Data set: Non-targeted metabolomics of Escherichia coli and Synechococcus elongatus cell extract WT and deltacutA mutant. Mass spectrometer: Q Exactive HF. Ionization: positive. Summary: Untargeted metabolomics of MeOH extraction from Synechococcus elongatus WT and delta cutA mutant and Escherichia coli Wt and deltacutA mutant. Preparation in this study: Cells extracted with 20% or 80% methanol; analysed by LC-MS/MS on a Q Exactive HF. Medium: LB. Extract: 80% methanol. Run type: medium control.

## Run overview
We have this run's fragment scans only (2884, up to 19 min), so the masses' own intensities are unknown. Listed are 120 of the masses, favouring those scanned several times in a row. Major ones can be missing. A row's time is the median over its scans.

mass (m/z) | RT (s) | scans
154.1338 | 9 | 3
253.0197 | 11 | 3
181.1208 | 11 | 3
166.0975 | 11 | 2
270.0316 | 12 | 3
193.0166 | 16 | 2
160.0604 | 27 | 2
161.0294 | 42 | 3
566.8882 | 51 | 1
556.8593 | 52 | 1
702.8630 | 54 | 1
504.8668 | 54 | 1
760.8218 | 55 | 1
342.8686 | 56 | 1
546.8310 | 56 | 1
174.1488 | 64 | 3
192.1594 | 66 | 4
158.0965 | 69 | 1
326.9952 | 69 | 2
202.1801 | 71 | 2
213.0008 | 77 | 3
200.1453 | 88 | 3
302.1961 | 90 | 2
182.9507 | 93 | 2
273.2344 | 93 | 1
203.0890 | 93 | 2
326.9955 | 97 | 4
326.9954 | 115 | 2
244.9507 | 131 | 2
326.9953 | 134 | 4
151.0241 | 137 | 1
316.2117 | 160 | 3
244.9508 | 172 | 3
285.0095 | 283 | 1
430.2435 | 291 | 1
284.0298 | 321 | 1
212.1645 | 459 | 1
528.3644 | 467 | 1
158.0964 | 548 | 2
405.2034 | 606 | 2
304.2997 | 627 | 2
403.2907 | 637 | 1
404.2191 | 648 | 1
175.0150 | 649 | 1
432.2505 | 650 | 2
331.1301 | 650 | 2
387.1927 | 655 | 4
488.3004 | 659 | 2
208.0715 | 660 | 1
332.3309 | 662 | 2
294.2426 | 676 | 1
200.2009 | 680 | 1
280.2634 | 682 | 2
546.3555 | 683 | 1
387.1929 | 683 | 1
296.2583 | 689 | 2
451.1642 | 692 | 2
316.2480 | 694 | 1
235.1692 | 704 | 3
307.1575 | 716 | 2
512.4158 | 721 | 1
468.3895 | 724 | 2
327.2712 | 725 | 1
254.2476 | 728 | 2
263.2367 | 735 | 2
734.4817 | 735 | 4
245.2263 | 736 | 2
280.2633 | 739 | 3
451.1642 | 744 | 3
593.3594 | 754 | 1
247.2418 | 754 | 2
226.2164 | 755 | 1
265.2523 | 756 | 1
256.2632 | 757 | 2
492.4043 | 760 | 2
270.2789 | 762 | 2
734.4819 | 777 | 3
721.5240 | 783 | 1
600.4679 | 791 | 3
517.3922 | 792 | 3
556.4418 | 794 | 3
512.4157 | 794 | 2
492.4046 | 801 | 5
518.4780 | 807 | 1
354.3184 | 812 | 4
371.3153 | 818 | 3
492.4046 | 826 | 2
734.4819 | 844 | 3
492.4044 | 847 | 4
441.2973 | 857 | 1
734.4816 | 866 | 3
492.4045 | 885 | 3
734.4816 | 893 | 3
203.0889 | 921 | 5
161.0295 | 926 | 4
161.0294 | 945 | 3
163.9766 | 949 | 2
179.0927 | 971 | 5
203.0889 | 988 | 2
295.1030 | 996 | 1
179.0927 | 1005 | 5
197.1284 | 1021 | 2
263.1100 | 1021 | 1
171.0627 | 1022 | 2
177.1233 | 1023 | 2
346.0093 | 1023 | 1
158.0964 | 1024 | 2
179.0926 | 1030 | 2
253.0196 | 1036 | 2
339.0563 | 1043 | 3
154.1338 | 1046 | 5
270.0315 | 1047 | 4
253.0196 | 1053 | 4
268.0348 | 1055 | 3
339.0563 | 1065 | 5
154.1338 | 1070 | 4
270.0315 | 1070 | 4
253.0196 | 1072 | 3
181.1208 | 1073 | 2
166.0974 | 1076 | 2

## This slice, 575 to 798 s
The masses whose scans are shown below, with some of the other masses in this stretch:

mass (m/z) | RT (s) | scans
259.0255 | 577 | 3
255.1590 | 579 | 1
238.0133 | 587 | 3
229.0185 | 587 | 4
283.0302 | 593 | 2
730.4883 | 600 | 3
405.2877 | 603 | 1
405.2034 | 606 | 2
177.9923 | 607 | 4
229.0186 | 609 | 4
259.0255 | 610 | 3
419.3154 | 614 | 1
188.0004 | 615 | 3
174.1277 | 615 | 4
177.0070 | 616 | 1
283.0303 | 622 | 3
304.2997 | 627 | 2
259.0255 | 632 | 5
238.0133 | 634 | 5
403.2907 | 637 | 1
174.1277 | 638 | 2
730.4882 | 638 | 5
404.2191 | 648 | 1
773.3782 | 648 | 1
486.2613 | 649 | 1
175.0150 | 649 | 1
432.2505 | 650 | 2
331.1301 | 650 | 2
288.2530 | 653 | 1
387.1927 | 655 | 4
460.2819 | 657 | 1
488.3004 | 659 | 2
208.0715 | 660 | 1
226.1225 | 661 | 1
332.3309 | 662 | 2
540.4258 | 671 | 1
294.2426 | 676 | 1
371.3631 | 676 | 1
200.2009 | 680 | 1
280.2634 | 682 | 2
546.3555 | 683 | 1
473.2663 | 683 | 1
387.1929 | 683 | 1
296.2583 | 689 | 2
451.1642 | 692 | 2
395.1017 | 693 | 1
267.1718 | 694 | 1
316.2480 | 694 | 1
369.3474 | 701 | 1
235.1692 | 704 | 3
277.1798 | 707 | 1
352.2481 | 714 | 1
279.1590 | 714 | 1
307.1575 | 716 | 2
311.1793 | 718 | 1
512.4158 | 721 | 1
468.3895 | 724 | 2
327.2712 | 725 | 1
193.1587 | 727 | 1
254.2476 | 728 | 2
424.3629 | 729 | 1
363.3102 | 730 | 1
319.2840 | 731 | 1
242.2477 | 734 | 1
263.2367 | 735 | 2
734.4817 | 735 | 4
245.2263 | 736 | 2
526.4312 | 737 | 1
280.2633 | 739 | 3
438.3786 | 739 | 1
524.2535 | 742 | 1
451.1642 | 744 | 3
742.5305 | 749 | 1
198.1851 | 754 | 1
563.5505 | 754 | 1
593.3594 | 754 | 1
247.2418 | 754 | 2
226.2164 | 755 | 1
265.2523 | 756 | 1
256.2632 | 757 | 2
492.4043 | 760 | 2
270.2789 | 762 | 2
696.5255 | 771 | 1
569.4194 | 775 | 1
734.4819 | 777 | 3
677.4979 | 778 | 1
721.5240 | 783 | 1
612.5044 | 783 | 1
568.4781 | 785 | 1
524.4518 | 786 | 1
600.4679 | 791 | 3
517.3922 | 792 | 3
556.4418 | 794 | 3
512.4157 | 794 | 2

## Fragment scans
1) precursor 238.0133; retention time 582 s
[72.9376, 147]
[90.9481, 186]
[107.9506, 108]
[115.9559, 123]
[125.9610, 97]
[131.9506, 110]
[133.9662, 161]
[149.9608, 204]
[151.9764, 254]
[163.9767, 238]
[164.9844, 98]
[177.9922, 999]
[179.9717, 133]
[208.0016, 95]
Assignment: Reads as inorganic or metal-containing ion. (p = 0.80)

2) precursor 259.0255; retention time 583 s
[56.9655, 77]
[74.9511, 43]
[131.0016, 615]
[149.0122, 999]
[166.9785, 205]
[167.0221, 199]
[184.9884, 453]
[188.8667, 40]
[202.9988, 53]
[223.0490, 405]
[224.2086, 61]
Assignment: Reads as metal adduct ion. (p = 0.63)

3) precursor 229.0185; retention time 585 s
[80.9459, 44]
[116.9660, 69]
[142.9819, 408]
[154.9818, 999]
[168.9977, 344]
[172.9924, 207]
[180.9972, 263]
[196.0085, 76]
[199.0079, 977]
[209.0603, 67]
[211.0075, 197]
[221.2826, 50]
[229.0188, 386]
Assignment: Mass differences fit H2O to 211.0075, CH2O to 199.0079, C2H4O2 to 168.9977. Formula: undetermined. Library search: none.

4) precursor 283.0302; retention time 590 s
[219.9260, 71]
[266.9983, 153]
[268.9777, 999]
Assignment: Reads as inorganic or metal-containing ion. This scan alone may not settle the call. (p = 0.78)

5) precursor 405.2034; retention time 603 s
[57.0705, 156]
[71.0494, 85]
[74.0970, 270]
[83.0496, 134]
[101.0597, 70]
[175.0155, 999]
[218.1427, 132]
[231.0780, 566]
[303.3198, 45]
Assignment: Small ions: 101.0597 C5H9O2+, 83.0496 C5H7O+, 74.0970 C4H12N+, 71.0494 C4H7O+, 57.0705 C4H9+. Formula: undetermined. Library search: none.

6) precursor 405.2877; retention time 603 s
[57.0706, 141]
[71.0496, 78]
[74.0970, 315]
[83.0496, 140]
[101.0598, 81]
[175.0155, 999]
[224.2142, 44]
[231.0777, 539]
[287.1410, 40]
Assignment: Small ions: 101.0598 C5H9O2+, 83.0496 C5H7O+, 74.0970 C4H12N+, 71.0496 C4H7O+. Formula: undetermined. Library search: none.

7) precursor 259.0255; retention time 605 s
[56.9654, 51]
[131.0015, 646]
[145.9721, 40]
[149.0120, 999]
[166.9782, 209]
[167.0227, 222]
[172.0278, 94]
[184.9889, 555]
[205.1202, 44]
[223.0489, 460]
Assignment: Reads as metal adduct ion. (p = 0.63)

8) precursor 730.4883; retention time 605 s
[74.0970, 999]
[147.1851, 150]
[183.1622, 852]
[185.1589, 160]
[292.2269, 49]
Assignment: Small ions: 74.0970 C4H12N+. Candidate ion formulas, none certain: C42H68NO9+, score 0.42. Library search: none.

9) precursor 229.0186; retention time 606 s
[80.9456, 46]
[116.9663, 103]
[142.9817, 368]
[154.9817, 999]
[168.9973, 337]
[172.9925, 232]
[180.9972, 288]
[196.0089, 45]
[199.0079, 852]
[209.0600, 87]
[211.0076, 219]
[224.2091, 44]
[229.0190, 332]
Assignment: Mass differences fit H2O to 211.0076, CH2O to 199.0079, C2H4O2 to 168.9973. Formula: undetermined. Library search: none.

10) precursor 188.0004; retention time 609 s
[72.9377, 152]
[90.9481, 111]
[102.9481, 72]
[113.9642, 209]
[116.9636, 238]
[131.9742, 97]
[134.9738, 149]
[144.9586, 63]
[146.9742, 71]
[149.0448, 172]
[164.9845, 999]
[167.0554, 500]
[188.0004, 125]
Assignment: Reads as inorganic or metal-containing ion. (p = 0.80)

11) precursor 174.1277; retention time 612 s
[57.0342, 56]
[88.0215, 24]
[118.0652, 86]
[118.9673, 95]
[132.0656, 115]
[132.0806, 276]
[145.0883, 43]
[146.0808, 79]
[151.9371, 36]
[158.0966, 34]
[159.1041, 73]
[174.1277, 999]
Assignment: [M+H]+ of C12H15N, probably 2,2,4-Trimethyl-1,2-dihydroquinoline, CC1=CC(C)(C)Nc2ccccc21. (p = 0.81).
Structure candidates for C12H15N [M+H]+, most likely first:
  2,2,4-Trimethyl-1,2-dihydroquinoline, CC1=CC(C)(C)Nc2ccccc21 0.81
  none of these 0.19
Fragment ions:
  174.1277: precursor
  159.1041: C11H13N+•
  158.0966: C11H12N+ (CH4 lost)
  145.0883: C10H11N+•
  132.0806: C9H10N+ (C3H6 lost)
  118.0652: C8H8N+ (C4H8 lost)

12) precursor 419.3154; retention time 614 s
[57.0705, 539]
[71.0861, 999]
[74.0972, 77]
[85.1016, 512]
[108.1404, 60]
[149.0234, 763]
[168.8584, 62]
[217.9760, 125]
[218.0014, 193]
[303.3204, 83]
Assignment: Candidate ion formulas, none certain: C26H43O4+, score 0.87. The first would be C26H42O4 as [M+H]+. Under C26H43O4+: fragment formulas: 149.0234 C8H5O3+, 85.1016 C6H13+, 71.0861 C5H11+, 57.0705 C4H9+. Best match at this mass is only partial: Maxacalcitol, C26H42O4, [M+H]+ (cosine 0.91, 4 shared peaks).

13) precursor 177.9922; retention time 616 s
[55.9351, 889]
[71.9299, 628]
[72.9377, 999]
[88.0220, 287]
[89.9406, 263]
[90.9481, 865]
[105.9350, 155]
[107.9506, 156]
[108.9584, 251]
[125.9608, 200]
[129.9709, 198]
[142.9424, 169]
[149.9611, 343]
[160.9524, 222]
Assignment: Reads as inorganic or metal-containing ion. (p = 0.80)

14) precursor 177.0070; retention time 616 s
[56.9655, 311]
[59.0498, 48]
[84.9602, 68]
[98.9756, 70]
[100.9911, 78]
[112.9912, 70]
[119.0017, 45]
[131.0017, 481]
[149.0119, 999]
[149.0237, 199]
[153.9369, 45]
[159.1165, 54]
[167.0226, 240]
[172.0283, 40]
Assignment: Probably not a sample metabolite as such: calcium adduct ion, CaC4H9O5+. (p = 0.97)

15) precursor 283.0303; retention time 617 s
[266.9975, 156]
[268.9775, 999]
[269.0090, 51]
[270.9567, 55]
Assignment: Reads as inorganic or metal-containing ion. (p = 0.80)

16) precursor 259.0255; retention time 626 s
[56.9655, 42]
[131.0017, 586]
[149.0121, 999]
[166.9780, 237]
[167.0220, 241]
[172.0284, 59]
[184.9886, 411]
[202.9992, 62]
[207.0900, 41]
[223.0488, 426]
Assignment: Reads as metal adduct ion. (p = 0.63)

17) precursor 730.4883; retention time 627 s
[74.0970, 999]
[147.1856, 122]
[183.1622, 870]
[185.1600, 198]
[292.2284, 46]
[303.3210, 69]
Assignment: Small ions: 74.0970 C4H12N+. Candidate ion formulas, none certain: C42H68NO9+, score 0.40. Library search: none.

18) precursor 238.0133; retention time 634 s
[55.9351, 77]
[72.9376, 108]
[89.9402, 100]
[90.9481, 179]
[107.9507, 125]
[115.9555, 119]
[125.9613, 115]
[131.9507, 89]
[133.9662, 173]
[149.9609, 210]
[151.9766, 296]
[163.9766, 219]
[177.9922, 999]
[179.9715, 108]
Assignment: Reads as inorganic or metal-containing ion. (p = 0.80)

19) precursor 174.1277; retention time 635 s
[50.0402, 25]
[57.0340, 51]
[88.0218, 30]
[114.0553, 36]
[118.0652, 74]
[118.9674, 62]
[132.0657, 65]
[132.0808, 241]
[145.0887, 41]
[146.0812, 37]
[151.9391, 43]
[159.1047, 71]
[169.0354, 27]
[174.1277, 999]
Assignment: [M+H]+ of C12H15N, probably 2,2,4-Trimethyl-1,2-dihydroquinoline, CC1=CC(C)(C)Nc2ccccc21. (p = 0.79).
Structure candidates for C12H15N [M+H]+, most likely first:
  2,2,4-Trimethyl-1,2-dihydroquinoline, CC1=CC(C)(C)Nc2ccccc21 0.79
  none of these 0.21
Fragment ions:
  174.1277: precursor
  159.1047: C11H13N+•
  145.0887: C10H11N+•
  132.0808: C9H10N+ (C3H6 lost)
  118.0652: C8H8N+ (C4H8 lost)

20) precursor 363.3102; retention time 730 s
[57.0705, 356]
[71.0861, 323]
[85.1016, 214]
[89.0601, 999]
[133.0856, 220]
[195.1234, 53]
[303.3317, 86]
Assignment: Tentative: 3,6,9,12-Tetraoxatetracosan-1-ol (C20H42O5, [M+H]+), CCCCCCCCCCCCOCCOCCOCCOCCO, or a close isomer. Branching and double-bond position are not determined by this spectrum.
Fragment ions:
  195.1234: C8H19O5+
  85.1016: C6H13+
  71.0861: C5H11+
  57.0705: C4H9+

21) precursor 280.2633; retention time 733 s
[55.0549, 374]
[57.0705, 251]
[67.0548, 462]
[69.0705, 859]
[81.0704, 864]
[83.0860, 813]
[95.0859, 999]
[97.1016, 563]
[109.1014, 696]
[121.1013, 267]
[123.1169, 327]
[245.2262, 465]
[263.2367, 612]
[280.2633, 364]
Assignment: Tentatively the lipid FA 18:2 amide (C18H33NO, [M+H]+). (p = 0.66).
Fragment ions:
  280.2633: precursor
  263.2367: C18H31O+ (NH3 lost)
  245.2262: C18H29+ (H2O + NH3 lost)
  123.1169: C9H15+
  121.1013: C9H13+
  109.1014: C8H13+
  97.1016: C7H13+
  95.0859: C7H11+
  83.0860: C6H11+
  81.0704: C6H9+
  69.0705: C5H9+
  67.0548: C5H7+
  57.0705: C4H9+
  55.0549: C4H7+

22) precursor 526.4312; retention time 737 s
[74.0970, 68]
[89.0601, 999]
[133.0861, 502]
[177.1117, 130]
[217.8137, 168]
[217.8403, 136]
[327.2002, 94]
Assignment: Ion C27H60NO8+, likely [M+NH4]+ of C27H56O8; structure open. (p = 0.96).
Structure candidates for C27H56O8 [M+NH4]+, most likely first:
  CCCCCCCCCCCCCOCCOCCOCCOCCOCCOCCOCCO 0.19
  CCCCCCCCCCCC(C)OCCOCCOCCOCCOCCOCCOCCO (in silico) 0.10
  none of these 0.71

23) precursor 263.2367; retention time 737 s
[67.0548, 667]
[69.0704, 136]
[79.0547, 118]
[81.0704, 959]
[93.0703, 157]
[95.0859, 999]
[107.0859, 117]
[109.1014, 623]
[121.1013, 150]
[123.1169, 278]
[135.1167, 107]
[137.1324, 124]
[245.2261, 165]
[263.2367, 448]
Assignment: Appears at about the same time as scan 21, and together they fit one molecule, C18H33NO, as [M+H]+ there and [M+H-NH3]+ here. That would make the ion C18H31O+.
Fragment ions:
  263.2367: precursor
  245.2261: C18H29+ (H2O lost)
  137.1324: C10H17+
  135.1167: C10H15+
  123.1169: C9H15+
  121.1013: C9H13+
  109.1014: C8H13+
  107.0859: C8H11+
  95.0859: C7H11+
  93.0703: C7H9+
  81.0704: C6H9+
  79.0547: C6H7+
  69.0704: C5H9+
  67.0548: C5H7+

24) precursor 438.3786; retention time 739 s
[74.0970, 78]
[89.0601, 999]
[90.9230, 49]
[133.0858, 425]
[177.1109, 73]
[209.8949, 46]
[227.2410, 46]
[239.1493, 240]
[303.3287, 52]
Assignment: Ion C23H52NO6+, likely [M+NH4]+ of C23H48O6; structure open. (p = 0.93). Likely class: Organooxygen compounds.
Structure candidates for C23H48O6 [M+NH4]+, most likely first:
  2-[2-[2-[2-(2-tridecoxyethoxy)ethoxy]ethoxy]ethoxy]ethanol, CCCCCCCCCCCCCOCCOCCOCCOCCOCCO 0.19
  CCCCCCCCCCCC(C)OCCOCCOCCOCCOCCO (in silico) 0.13
  none of these 0.68
Fragment ions:
  239.1493: C10H23O6+

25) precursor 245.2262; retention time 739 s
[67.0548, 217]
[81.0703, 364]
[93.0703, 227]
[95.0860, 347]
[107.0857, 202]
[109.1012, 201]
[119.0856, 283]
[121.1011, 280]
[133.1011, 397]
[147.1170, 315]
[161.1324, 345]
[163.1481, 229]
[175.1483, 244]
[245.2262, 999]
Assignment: Composition C18H29+; not identified further. (p = 1.00).
Fragment ions:
  245.2262: precursor
  175.1483: C13H19+ (C5H10 lost)
  163.1481: C12H19+ (C6H10 lost)
  161.1324: C12H17+ (C6H12 lost)
  147.1170: C11H15+ (C7H14 lost)
  133.1011: C10H13+
  121.1011: C9H13+
  119.0856: C9H11+
  109.1012: C8H13+
  107.0857: C8H11+
  95.0860: C7H11+
  93.0703: C7H9+
  81.0703: C6H9+
  67.0548: C5H7+

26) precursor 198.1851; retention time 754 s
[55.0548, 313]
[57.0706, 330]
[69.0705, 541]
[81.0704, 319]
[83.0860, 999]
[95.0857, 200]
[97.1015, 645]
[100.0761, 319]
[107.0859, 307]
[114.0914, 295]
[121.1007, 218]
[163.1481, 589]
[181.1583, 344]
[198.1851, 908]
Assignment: Composition C12H24NO+; not identified further. (p = 1.00). Likely class: Fatty Acyls.
Structure candidates for C12H25NO2 [M+H-H2O]+, most likely first:
  3-hydroxydodecanamide, CCCCCCCCCC(O)CC(N)=O 0.07
  CCCCCCC(O)CCCCC(N)=O (in silico) 0.03
  none of these 0.90
Fragment ions:
  198.1851: precursor
  181.1583: C12H21O+ (NH3 lost)
  163.1481: C12H19+ (H2O + NH3 lost)
  121.1007: C9H13+
  114.0914: C6H12NO+ (C6H12 lost)
  107.0859: C8H11+
  100.0761: C5H10NO+ (C7H14 lost)
  97.1015: C7H13+
  95.0857: C7H11+
  83.0860: C6H11+
  81.0704: C6H9+
  69.0705: C5H9+
  57.0706: C4H9+
  55.0548: C4H7+

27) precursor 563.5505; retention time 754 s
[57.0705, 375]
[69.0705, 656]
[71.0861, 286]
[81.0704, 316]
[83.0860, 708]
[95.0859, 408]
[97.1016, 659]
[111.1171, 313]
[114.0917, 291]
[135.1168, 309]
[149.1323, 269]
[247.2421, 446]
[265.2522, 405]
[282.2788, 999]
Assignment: Composition C36H71N2O2+; not identified further. (p = 1.00). Likely class: Fatty Acyls.
Fragment ions:
  282.2788: C18H36NO+
  265.2522: C18H33O+
  247.2421: C18H31+
  149.1323: C11H17+
  135.1168: C10H15+
  114.0917: C6H12NO+
  111.1171: C8H15+
  97.1016: C7H13+
  95.0859: C7H11+
  83.0860: C6H11+
  81.0704: C6H9+
  71.0861: C5H11+
  69.0705: C5H9+
  57.0705: C4H9+

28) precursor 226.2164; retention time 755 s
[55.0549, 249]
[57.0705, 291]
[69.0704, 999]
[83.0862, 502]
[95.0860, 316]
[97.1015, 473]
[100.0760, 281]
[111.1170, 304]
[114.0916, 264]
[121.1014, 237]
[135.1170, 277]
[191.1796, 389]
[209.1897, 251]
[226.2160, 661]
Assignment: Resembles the [M+H]+ spectrum of FA 18:1 amide (m/z 282.2791); the precursor differs by -C4H8. Formula C14H27NO, [M+H]+. Probably C4H8 fewer (shorter chain); the site is not known.
Fragment ions:
  226.2160: precursor
  209.1897: C14H25O+ (NH3 lost)
  191.1796: C14H23+ (H2O + NH3 lost)
  121.1014: C9H13+
  114.0916: C6H12NO+
  111.1170: C8H15+
  100.0760: C5H10NO+
  97.1015: C7H13+
  95.0860: C7H11+
  83.0862: C6H11+
  69.0704: C5H9+
  57.0705: C4H9+
  55.0549: C4H7+

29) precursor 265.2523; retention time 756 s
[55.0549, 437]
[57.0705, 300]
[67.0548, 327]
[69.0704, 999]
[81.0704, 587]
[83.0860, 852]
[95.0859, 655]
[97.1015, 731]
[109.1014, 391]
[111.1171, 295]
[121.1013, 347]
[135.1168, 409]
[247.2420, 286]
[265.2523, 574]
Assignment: Composition C18H33O+; not identified further. (p = 1.00).
Fragment ions:
  265.2523: precursor
  247.2420: C18H31+ (H2O lost)
  135.1168: C10H15+
  121.1013: C9H13+
  111.1171: C8H15+
  109.1014: C8H13+
  97.1015: C7H13+
  95.0859: C7H11+
  83.0860: C6H11+
  81.0704: C6H9+
  69.0704: C5H9+
  67.0548: C5H7+
  57.0705: C4H9+
  55.0549: C4H7+

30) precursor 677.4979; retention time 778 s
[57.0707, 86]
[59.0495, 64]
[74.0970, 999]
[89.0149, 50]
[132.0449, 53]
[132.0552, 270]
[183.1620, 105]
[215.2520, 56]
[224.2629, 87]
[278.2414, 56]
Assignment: Small ions: 74.0970 C4H12N+, 59.0495 C3H7O+. Formula: undetermined. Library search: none.

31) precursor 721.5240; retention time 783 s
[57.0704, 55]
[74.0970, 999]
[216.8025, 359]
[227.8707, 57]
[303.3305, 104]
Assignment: Small ions: 74.0970 C4H12N+, 57.0704 C4H9+. Formula: undetermined. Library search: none.

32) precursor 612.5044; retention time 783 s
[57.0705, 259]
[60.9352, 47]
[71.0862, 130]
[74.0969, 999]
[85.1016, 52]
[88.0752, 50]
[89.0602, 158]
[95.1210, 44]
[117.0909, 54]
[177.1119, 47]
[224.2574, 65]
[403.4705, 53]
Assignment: Ion formula probably C32H70NO9+. This spectrum alone may not be enough to confirm it. (p = 0.83).
Fragment ions:
  117.0909: C6H13O2+
  85.1016: C6H13+
  71.0862: C5H11+
  57.0705: C4H9+

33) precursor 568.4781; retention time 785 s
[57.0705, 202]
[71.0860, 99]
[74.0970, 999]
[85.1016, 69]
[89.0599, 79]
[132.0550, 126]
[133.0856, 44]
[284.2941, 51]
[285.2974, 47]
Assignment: Composition C30H66NO8+; not identified further. (p = 0.96).
Fragment ions:
  85.1016: C6H13+
  71.0860: C5H11+
  57.0705: C4H9+

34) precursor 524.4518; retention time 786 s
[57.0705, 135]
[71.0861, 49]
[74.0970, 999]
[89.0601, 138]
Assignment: Small ions: 89.0601 C4H9O2+, 74.0970 C4H12N+. Formula: undetermined. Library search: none.

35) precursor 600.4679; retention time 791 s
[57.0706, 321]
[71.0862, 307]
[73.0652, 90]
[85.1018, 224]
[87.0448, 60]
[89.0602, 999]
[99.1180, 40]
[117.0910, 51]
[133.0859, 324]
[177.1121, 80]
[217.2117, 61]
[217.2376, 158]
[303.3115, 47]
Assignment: Putatively Polidocanol (C30H62O10, [M+NH4]+): C(CCCCCCC)CCCCOCCOCCOCCOCCOCCOCCOCCOCCOCCO Chain isomers are possible.
Fragment ions:
  177.1121: C8H17O4+
  133.0859: C6H13O3+
  117.0910: C6H13O2+
  89.0602: C4H9O2+
  85.1018: C6H13+
  73.0652: C4H9O+
  71.0862: C5H11+
  57.0706: C4H9+

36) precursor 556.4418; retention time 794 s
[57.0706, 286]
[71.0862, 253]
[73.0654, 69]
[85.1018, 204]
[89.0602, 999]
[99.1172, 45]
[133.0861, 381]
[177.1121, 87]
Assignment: Tentatively Octaethylene glycol monododecyl ether, CCCCCCCCCCCCOCCOCCOCCOCCOCCOCCOCCOCCO or a related isomer (C28H58O9, [M+NH4]+). (p = 0.53).
Structure candidates for C28H58O9 [M+NH4]+, most likely first:
  Octaethylene glycol monododecyl ether, CCCCCCCCCCCCOCCOCCOCCOCCOCCOCCOCCOCCO 0.44
  none of these 0.56
Fragment ions:
  177.1121: C8H17O4+
  133.0861: C6H13O3+
  99.1172: C7H15+
  89.0602: C4H9O2+
  85.1018: C6H13+
  73.0654: C4H9O+
  71.0862: C5H11+
  57.0706: C4H9+

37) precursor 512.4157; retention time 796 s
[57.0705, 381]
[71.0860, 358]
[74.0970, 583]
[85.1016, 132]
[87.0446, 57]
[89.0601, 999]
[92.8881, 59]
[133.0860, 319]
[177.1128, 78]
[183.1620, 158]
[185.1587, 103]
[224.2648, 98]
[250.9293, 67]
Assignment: Composition C26H58NO8+; not identified further. (p = 1.00). Likely class: Organooxygen compounds.
Fragment ions:
  177.1128: C8H17O4+
  133.0860: C6H13O3+
  89.0601: C4H9O2+
  87.0446: C4H7O2+
  85.1016: C6H13+
  71.0860: C5H11+
  57.0705: C4H9+

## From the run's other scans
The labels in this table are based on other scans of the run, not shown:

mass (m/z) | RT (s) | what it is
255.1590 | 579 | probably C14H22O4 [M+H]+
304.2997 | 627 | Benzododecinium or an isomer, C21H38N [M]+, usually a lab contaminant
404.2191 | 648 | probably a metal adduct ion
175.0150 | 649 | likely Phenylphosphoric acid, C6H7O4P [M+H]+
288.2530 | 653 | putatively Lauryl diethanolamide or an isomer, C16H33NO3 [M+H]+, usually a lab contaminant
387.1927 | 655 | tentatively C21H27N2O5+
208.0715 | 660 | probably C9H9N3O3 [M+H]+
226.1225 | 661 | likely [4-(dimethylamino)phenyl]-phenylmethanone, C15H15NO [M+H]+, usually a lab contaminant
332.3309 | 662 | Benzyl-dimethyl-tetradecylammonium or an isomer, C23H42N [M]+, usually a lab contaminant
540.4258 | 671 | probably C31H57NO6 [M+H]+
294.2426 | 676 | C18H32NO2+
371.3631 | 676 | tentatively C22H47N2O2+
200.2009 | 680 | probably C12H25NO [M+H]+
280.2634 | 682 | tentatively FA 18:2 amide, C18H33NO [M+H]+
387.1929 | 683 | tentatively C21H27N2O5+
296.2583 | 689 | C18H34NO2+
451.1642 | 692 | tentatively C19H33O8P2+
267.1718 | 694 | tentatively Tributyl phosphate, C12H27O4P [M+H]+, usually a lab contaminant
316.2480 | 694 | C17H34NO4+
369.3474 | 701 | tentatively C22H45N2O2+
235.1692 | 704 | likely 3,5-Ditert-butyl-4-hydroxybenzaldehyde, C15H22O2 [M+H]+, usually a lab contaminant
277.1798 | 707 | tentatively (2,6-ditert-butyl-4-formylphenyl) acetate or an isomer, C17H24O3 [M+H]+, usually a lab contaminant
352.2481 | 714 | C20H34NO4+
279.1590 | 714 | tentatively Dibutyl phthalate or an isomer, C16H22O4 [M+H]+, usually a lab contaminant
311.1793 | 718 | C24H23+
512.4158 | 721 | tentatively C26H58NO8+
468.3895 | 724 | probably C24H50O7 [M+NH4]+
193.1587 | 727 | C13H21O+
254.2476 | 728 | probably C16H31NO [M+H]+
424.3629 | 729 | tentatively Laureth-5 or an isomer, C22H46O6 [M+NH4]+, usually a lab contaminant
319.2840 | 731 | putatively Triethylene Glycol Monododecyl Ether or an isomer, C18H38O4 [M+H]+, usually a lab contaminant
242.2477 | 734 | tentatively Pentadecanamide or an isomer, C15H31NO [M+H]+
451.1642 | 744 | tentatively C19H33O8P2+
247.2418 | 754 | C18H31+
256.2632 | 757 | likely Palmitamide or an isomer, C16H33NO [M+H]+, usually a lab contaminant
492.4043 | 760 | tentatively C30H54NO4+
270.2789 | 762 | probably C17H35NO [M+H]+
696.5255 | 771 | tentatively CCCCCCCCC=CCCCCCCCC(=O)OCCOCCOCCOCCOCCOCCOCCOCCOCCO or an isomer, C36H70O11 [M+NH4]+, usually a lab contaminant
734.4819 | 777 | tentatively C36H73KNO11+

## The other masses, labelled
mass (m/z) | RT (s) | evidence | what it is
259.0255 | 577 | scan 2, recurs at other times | probably a metal adduct ion (perhaps background, or a peak's tail)
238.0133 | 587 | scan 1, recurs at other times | probably an inorganic or metal-containing ion (perhaps background, or a peak's tail)
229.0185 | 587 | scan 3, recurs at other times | not assigned (perhaps background, or a peak's tail)
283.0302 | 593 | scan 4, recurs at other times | probably an inorganic or metal-containing ion (perhaps background, or a peak's tail)
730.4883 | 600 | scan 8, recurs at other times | not assigned (perhaps background, or a peak's tail)
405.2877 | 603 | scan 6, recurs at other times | not assigned (perhaps background, or a peak's tail)
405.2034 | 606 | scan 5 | not assigned
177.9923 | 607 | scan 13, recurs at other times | probably an inorganic or metal-containing ion (perhaps background, or a peak's tail)
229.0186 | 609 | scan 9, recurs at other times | not assigned (perhaps background, or a peak's tail)
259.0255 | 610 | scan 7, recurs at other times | probably a metal adduct ion (perhaps background, or a peak's tail)
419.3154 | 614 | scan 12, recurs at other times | not assigned (perhaps background, or a peak's tail)
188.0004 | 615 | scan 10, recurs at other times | probably an inorganic or metal-containing ion (perhaps background, or a peak's tail)
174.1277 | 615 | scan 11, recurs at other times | likely 2,2,4-Trimethyl-1,2-dihydroquinoline, C12H15N [M+H]+, usually a lab contaminant (perhaps background, or a peak's tail)
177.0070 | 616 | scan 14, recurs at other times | probably a calcium adduct ion (perhaps background, or a peak's tail)
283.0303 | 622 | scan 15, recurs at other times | probably an inorganic or metal-containing ion (perhaps background, or a peak's tail)
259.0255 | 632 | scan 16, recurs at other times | probably a metal adduct ion (perhaps background, or a peak's tail)
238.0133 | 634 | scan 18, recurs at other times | probably an inorganic or metal-containing ion (perhaps background, or a peak's tail)
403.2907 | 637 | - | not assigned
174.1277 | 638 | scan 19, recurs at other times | likely 2,2,4-Trimethyl-1,2-dihydroquinoline, C12H15N [M+H]+, usually a lab contaminant (perhaps background, or a peak's tail)
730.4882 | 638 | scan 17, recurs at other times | not assigned (perhaps background, or a peak's tail)
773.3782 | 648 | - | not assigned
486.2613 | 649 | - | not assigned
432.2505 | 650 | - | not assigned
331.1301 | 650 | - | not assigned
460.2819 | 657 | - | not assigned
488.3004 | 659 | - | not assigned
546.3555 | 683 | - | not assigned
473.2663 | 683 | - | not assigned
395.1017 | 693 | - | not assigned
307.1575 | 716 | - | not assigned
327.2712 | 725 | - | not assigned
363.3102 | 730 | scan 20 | tentatively 3,6,9,12-Tetraoxatetracosan-1-ol or an isomer, C20H42O5 [M+H]+, usually a lab contaminant
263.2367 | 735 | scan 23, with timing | probably [M+H-NH3]+ of the molecule that gives 280.2633 (tentatively FA 18:2 amide)
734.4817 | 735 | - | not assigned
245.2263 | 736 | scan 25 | C18H29+
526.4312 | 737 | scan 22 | probably C27H56O8 [M+NH4]+
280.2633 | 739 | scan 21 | tentatively FA 18:2 amide, C18H33NO [M+H]+
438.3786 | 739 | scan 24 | probably C23H48O6 [M+NH4]+
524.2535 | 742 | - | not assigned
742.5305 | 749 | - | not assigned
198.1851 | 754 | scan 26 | C12H24NO+
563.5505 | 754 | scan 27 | C36H71N2O2+
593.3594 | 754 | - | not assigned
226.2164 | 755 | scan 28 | probably C14H27NO [M+H]+
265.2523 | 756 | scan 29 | C18H33O+
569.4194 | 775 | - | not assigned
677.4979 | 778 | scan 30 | not assigned
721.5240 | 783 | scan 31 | not assigned
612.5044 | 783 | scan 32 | tentatively C32H70NO9+
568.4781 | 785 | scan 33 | C30H66NO8+
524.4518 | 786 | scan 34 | not assigned
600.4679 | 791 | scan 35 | putatively Polidocanol or an isomer, C30H62O10 [M+NH4]+, usually a lab contaminant
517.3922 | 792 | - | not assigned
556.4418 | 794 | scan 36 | tentatively Octaethylene glycol monododecyl ether or an isomer, C28H58O9 [M+NH4]+, usually a lab contaminant
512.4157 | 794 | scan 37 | C26H58NO8+

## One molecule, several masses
- At 739 s, 2 masses probably come from one molecule, tentatively FA 18:2 amide (C18H33NO): 280.2633 [M+H]+ and 263.2367 [M+H-NH3]+.